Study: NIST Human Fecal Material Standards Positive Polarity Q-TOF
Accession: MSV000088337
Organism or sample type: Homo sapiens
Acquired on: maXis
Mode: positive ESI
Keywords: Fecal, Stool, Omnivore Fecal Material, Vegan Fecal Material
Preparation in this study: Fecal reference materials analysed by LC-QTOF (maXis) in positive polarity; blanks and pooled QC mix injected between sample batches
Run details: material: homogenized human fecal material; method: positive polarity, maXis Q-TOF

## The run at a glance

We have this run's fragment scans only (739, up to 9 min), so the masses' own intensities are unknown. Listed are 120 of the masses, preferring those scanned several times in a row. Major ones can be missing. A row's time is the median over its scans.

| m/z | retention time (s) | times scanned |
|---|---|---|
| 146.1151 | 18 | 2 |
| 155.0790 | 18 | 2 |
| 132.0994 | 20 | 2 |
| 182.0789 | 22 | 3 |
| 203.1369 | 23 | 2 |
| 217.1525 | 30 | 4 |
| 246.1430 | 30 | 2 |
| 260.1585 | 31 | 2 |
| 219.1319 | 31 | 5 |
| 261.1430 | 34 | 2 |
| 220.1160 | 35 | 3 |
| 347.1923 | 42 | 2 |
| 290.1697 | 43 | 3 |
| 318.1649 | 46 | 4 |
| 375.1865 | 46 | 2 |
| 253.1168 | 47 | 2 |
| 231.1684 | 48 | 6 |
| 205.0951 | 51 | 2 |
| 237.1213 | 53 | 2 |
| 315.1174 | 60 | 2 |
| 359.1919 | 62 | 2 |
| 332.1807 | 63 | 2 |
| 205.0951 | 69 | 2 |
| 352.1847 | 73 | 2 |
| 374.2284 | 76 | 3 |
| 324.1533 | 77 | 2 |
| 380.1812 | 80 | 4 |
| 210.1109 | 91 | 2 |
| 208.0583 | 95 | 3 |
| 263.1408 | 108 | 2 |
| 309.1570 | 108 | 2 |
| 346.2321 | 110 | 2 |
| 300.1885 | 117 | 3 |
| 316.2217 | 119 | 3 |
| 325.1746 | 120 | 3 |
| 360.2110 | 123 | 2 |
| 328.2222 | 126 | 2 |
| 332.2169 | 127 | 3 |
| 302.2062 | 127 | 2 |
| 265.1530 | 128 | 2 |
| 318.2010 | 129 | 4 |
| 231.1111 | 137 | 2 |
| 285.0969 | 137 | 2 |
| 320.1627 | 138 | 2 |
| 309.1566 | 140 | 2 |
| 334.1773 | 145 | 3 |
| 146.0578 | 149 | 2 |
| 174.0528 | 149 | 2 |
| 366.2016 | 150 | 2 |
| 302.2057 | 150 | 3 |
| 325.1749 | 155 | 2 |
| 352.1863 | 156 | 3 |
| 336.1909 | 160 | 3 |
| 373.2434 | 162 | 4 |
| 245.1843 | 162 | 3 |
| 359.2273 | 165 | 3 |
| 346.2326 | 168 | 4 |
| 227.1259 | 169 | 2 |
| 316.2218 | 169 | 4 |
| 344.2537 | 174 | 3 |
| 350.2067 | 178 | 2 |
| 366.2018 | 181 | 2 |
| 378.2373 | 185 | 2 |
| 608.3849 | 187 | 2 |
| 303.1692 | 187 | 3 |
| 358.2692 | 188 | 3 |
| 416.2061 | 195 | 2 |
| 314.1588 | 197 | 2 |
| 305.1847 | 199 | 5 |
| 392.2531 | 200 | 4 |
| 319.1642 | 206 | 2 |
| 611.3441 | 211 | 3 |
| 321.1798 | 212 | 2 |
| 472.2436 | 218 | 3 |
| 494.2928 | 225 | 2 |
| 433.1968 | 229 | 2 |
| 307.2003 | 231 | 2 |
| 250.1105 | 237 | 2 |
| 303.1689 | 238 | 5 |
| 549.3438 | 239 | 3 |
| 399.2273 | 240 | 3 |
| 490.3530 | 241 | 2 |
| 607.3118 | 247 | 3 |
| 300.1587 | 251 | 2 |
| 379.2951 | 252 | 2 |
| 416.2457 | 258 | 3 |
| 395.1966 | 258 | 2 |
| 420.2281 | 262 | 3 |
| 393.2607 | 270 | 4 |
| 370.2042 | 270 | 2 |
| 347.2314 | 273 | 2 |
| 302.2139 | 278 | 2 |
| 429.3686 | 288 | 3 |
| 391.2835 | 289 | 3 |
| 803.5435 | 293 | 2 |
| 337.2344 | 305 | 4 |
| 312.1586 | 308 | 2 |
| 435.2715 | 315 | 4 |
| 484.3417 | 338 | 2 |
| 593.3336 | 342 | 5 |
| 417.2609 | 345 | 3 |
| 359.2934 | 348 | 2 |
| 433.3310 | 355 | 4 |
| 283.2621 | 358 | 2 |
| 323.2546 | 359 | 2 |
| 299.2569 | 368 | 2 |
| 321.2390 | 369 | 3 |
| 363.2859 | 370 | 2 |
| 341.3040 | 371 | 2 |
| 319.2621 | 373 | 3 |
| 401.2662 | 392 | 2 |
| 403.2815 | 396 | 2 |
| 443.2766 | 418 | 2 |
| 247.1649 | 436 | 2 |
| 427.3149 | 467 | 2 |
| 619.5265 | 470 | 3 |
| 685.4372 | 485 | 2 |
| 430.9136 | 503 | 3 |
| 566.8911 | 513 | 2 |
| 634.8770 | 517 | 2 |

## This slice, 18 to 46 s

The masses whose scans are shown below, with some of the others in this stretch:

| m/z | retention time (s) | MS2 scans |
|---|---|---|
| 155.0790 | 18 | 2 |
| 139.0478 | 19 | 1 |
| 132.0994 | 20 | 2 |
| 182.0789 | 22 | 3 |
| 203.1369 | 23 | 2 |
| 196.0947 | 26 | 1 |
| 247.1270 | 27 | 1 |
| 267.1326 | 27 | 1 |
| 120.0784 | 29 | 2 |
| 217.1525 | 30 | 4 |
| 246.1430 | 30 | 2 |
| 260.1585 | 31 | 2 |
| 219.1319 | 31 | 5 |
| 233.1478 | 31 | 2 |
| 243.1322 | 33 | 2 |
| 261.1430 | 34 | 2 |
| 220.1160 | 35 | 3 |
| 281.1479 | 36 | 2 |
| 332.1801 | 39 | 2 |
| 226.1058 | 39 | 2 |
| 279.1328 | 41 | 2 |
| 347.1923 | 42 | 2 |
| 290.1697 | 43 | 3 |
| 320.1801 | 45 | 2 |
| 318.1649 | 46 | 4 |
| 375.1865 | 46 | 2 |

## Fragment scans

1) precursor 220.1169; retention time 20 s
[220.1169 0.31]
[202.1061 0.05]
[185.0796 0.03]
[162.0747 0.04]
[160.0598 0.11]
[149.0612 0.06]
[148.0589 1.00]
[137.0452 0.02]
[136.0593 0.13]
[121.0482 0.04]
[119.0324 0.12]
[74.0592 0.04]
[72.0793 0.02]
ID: Fragments: 160.0598 C7H6N5+, 148.0589 C6H6N5+, 136.0593 C5H6N5+. [M+H]+ of C10H13N5O; best candidate, uncertain: Zeatin, CC(=CCNc1nc[nH]c2ncnc1-2)CO.
Structure candidates for C10H13N5O [M+H]+, most likely first:
  Zeatin, CC(=CCNc1nc[nH]c2ncnc1-2)CO 0.58
  3-ethyl-1-(7H-purin-6-yl)azetidin-3-ol, CCC1(O)CN(c2ncnc3nc[nH]c23)C1 0.09
  not listed 0.33

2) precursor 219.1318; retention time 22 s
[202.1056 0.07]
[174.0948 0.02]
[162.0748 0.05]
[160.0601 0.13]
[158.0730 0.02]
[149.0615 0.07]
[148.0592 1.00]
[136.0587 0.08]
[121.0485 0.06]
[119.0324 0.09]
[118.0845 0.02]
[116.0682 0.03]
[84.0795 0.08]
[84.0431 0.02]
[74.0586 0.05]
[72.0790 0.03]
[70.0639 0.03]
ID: Likely formula C9H18N2O4 ([M+H]+, ion C9H19N2O4+). This scan alone may not settle the call.
Structure candidates for C9H18N2O4 [M+H]+, most likely first:
  valylthreonine, CC(C)C(N)C(=O)NC(C(=O)O)C(C)O 0.17
  not listed 0.83

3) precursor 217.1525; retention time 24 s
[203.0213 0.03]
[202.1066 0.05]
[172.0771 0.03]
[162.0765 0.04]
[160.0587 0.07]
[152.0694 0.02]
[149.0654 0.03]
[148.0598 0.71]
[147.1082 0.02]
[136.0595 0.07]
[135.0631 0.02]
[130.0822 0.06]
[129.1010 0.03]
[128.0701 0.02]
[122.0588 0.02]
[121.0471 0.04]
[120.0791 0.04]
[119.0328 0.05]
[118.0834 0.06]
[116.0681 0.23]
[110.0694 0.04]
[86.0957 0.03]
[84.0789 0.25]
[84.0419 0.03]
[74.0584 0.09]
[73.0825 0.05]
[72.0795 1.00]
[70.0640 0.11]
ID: Likely formula C10H20N2O3 ([M+H]+, ion C10H21N2O3+). Class: Carboxylic acids and derivatives.

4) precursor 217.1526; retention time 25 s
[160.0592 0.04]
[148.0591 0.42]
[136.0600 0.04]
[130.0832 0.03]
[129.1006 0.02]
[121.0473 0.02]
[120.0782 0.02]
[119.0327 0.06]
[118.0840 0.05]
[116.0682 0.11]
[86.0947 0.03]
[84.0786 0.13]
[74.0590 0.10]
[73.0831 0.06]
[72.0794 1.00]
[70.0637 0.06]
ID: Peaks explained: 116.0682 C5H10NO2+, 84.0786 C5H10N+, 74.0590 C3H8NO+, 72.0794 C4H10N+. Likely formula C10H20N2O3 ([M+H]+, ion C10H21N2O3+).
Structure candidates for C10H20N2O3 [M+H]+, most likely first:
  Valylvaline, CC(C)C(N)C(=O)NC(C(=O)O)C(C)C 0.16
  not listed 0.84

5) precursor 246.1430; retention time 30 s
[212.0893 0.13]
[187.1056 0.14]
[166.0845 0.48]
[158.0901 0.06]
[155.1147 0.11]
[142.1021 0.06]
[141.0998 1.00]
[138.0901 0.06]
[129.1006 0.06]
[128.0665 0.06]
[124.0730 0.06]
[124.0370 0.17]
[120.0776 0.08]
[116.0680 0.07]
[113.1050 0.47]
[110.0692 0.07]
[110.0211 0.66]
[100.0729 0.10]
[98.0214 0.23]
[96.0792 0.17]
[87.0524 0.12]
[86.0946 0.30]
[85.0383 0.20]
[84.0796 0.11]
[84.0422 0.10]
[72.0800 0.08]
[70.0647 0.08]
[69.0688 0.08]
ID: [M+H]+ of C10H19N3O4; a weak lead is Asn-Leu, CC(C)CC(NC(=O)C(N)CC(N)=O)C(=O)O or something close to it. Class: Carboxylic acids and derivatives.

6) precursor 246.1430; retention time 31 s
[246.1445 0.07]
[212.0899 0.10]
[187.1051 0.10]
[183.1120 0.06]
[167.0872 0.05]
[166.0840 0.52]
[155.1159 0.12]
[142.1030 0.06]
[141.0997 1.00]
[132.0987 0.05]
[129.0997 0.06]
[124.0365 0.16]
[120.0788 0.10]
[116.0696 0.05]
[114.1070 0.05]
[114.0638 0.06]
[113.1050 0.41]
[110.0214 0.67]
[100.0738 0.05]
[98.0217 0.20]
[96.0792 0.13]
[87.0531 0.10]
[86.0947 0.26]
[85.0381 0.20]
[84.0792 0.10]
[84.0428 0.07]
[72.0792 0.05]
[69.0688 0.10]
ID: Assigned product ions: 166.0840 C9H12NO2+, 141.0997 C7H13N2O+, 113.1050 C6H13N2+, 110.0214 C5H4NO2+, 98.0217 C4H4NO2+, 86.0947 C5H12N+. [M+H]+ of C10H19N3O4; a weak lead is Asn-Leu, CC(C)CC(NC(=O)C(N)CC(N)=O)C(=O)O or something close to it. Class: Carboxylic acids and derivatives.

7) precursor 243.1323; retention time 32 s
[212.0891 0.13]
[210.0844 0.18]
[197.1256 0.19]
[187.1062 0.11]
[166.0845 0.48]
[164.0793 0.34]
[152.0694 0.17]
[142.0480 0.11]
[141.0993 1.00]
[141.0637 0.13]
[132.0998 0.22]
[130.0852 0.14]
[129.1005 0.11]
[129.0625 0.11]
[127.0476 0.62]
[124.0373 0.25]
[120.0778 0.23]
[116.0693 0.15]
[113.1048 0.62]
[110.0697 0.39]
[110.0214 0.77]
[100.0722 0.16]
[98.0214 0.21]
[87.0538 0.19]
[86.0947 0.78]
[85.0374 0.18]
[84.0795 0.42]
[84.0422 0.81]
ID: Composition C11H19N2O4+; not identified further. This scan alone may not settle the call.

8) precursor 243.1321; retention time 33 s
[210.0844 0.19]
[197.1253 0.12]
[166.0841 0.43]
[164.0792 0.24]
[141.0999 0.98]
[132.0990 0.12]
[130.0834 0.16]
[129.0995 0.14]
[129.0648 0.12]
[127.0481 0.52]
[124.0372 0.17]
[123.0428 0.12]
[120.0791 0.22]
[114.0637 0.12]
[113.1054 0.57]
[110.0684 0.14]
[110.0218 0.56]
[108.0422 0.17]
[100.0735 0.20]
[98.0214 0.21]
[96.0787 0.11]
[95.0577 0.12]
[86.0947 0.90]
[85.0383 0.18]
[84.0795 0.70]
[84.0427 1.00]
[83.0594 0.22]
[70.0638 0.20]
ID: Composition C11H19N2O4+; not identified further. This scan alone may not settle the call.

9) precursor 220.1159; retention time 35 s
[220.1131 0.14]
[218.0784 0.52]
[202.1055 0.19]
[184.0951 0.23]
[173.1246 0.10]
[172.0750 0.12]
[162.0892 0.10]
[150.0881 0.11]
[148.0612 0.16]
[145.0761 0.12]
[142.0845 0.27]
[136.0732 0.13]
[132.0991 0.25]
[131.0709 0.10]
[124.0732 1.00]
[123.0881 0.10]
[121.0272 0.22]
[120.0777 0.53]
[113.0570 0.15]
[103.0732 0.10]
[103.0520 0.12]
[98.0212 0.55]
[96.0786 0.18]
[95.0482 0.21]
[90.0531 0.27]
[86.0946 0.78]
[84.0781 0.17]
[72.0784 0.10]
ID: [M+H]+ of C9H17NO5; best candidate, uncertain: pantothenic acid, CC(C)(CO)C(O)C(=O)NCCC(=O)O.
Structure candidates for C9H17NO5 [M+H]+, most likely first:
  pantothenic acid, CC(C)(CO)C(O)C(=O)NCCC(=O)O 0.61
  3-[(3,5-dihydroxy-3-methylpentanoyl)amino]propanoic acid, CC(O)(CCO)CC(=O)NCCC(=O)O 0.08
  3-[(2,4-dihydroxy-4-methylpentanoyl)amino]propanoic acid, CC(C)(O)CC(O)C(=O)NCCC(=O)O 0.04
  3-[(2,5-dihydroxy-4-methylpentanoyl)amino]propanoic acid, CC(CO)CC(O)C(=O)NCCC(=O)O 0.04
  not listed 0.23

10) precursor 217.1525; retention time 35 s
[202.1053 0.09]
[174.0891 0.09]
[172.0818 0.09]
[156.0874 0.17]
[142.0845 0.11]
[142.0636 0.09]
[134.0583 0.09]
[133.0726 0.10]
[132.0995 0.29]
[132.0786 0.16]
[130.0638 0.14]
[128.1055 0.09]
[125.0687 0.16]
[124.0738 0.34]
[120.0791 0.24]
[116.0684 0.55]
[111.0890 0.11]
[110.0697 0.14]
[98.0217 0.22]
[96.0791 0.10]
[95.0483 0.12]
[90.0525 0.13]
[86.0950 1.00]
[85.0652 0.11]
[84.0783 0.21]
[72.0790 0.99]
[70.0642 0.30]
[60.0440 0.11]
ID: Best ion formula, uncertain: C10H21N2O3+. Class: Carboxylic acids and derivatives.

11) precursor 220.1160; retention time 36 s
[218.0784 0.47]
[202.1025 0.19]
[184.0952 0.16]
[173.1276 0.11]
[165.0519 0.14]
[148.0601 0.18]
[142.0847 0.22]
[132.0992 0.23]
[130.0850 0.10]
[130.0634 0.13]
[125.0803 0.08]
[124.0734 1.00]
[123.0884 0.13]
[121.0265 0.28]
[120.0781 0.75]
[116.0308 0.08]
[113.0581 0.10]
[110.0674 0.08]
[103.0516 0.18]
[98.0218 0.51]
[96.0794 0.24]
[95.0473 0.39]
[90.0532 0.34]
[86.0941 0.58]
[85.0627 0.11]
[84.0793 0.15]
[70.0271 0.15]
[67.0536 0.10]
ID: [M+H]+ of C9H17NO5; best candidate, uncertain: pantothenic acid, CC(C)(CO)C(O)C(=O)NCCC(=O)O.
Structure candidates for C9H17NO5 [M+H]+, most likely first:
  pantothenic acid, CC(C)(CO)C(O)C(=O)NCCC(=O)O 0.62
  3-[(3,5-dihydroxy-3-methylpentanoyl)amino]propanoic acid, CC(O)(CCO)CC(=O)NCCC(=O)O 0.08
  3-[(2,4-dihydroxy-4-methylpentanoyl)amino]propanoic acid, CC(C)(O)CC(O)C(=O)NCCC(=O)O 0.04
  3-[(2,5-dihydroxy-4-methylpentanoyl)amino]propanoic acid, CC(CO)CC(O)C(=O)NCCC(=O)O 0.04
  not listed 0.22

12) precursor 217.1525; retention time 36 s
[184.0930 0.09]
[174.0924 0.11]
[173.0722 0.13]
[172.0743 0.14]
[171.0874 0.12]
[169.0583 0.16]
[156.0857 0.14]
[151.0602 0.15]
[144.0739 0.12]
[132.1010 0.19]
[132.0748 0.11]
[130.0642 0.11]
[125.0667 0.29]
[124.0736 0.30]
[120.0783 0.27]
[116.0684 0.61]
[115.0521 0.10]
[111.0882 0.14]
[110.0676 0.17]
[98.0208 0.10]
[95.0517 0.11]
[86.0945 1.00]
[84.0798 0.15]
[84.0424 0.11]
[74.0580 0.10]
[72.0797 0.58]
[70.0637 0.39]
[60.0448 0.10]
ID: Best ion formula, uncertain: C10H21N2O3+. Class: Carboxylic acids and derivatives.

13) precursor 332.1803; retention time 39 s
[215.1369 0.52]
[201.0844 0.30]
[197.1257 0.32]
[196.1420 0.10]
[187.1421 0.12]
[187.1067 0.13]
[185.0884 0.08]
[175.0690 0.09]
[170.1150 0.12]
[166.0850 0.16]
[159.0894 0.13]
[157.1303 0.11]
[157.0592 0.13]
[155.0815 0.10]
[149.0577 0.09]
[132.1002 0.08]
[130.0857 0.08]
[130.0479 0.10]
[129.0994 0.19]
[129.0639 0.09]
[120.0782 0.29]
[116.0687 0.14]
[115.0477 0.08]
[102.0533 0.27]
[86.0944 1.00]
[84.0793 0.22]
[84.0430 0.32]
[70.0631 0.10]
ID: Likely formula C14H25N3O6 ([M+H]+, ion C14H26N3O6+).
Structure candidates for C14H25N3O6 [M+H]+, most likely first:
  Ile-Glu-Ala, CCC(C)C(N)C(=O)NC(CCC(=O)O)C(=O)NC(C)C(=O)O 0.19
  Ala-Glu-Ile, CCC(C)C(NC(=O)C(CCC(=O)O)NC(=O)C(C)N)C(=O)O 0.05
  Glu-Ala-Ile, CCC(C)C(NC(=O)C(C)NC(=O)C(N)CCC(=O)O)C(=O)O 0.03
  not listed 0.73

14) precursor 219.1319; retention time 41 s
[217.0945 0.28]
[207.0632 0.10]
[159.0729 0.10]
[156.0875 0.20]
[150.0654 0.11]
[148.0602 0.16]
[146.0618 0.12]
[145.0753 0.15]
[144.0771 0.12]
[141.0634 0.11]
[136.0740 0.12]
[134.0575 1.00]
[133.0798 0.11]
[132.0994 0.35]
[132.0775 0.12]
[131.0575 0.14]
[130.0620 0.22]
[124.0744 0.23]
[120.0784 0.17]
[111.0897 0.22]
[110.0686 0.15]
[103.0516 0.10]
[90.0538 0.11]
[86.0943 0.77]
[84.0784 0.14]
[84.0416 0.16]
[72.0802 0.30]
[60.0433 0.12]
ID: Likely formula C9H18N2O4 ([M+H]+, ion C9H19N2O4+). This scan alone may not settle the call.
Structure candidates for C9H18N2O4 [M+H]+, most likely first:
  Ser-Ile, CCC(C)C(NC(=O)C(N)CO)C(=O)O 0.15
  Serylleucine, CC(C)CC(NC(=O)C(N)CO)C(=O)O 0.10
  not listed 0.75

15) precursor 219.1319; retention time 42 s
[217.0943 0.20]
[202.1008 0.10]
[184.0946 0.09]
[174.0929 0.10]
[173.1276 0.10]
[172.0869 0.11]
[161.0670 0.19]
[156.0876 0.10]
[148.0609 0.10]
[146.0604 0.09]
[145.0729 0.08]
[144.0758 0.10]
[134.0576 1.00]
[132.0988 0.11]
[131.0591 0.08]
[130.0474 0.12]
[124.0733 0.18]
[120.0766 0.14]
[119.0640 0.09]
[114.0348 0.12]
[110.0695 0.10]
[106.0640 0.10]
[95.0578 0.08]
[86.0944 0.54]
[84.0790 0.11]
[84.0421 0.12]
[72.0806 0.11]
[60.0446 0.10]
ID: Likely formula C9H18N2O4 ([M+H]+, ion C9H19N2O4+). Class: Carboxylic acids and derivatives. This scan alone may not settle the call.
Structure candidates for C9H18N2O4 [M+H]+, most likely first:
  Ser-Ile, CCC(C)C(NC(=O)C(N)CO)C(=O)O 0.15
  Serylleucine, CC(C)CC(NC(=O)C(N)CO)C(=O)O 0.10
  not listed 0.75

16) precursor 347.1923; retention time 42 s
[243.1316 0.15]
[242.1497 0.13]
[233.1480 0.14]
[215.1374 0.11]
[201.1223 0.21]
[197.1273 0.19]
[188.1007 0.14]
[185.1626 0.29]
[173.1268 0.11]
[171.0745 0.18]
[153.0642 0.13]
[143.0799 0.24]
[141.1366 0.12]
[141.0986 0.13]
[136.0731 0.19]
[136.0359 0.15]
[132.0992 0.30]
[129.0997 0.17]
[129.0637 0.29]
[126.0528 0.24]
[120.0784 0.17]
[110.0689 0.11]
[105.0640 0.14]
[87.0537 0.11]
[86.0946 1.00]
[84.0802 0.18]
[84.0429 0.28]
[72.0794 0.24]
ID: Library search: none. No formula scored well. Fragments with one fitting formula: 141.1366 C8H17N2+, 105.0640 C3H9N2O2+, 86.0946 C5H12N+, 84.0802 C5H10N+, 72.0794 C4H10N+.

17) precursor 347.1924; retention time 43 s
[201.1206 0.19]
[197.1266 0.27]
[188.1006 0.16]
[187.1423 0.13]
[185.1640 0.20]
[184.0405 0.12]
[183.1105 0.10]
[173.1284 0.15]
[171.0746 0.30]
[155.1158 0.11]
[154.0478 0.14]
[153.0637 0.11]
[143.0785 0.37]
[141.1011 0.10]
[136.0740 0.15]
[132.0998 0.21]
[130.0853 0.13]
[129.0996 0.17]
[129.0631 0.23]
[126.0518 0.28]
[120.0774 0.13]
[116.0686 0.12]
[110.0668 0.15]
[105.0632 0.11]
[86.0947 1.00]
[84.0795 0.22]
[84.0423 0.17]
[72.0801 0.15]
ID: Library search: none. No formula scored well. Fragments with one fitting formula: 116.0686 C5H10NO2+, 86.0947 C5H12N+, 84.0795 C5H10N+, 72.0801 C4H10N+.

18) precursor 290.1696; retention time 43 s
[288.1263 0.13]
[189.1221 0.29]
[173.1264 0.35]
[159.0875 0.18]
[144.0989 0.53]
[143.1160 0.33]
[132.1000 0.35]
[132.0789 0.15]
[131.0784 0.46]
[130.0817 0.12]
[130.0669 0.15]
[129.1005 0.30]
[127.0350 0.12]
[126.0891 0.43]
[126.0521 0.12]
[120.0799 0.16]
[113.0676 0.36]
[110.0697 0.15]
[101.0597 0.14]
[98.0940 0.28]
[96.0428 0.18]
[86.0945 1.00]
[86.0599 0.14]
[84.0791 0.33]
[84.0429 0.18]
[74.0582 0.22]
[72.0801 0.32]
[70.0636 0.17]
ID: Likely formula C12H23N3O5 ([M+H]+, ion C12H24N3O5+).

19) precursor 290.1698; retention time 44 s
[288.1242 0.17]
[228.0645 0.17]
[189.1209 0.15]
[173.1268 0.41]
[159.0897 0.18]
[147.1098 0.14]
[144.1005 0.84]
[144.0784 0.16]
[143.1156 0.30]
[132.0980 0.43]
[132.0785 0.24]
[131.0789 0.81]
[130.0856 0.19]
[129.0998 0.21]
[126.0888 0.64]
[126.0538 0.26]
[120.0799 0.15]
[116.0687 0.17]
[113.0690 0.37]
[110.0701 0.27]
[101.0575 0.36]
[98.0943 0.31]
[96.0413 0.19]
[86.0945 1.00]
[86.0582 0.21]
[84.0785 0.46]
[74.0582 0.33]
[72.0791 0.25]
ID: Likely formula C12H23N3O5 ([M+H]+, ion C12H24N3O5+).

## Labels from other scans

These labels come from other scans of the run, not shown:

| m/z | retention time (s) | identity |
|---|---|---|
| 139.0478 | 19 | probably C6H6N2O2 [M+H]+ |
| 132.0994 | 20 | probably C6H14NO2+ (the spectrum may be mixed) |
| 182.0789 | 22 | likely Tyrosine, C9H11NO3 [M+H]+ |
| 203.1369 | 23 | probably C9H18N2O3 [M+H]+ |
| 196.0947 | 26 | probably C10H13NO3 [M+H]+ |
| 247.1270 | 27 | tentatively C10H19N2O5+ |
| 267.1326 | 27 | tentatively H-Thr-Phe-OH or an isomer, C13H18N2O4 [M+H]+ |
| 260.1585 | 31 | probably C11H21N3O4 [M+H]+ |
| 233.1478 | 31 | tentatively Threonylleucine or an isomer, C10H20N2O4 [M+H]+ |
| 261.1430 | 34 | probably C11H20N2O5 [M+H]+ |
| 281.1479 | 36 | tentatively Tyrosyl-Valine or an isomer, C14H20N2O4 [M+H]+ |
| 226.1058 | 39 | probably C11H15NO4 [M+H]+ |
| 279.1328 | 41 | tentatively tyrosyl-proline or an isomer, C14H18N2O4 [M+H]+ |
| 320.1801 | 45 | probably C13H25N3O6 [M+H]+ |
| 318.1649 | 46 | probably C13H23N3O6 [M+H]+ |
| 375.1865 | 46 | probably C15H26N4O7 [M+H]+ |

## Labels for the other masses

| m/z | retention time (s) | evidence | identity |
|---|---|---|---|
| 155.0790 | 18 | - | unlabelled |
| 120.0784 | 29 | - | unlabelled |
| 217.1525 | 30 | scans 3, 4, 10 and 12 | probably C10H20N2O3 [M+H]+ |
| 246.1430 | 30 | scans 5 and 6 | tentatively Asn-Leu or an isomer, C10H19N3O4 [M+H]+ |
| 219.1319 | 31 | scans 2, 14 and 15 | probably C9H18N2O4 [M+H]+ |
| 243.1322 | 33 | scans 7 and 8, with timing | probably [M+H-NH3]+ of the molecule that gives 260.1585 (C11H21N3O4) |
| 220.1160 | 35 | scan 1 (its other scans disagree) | tentatively Zeatin, C10H13N5O [M+H]+ |
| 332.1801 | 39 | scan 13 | probably C14H25N3O6 [M+H]+ |
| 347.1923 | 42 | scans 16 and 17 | unlabelled |
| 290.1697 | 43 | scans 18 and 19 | probably C12H23N3O5 [M+H]+ |

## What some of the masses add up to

- At 31 s, 2 masses probably come from one molecule, C11H21N3O4: 260.1585 [M+H]+ and 243.1322 [M+H-NH3]+.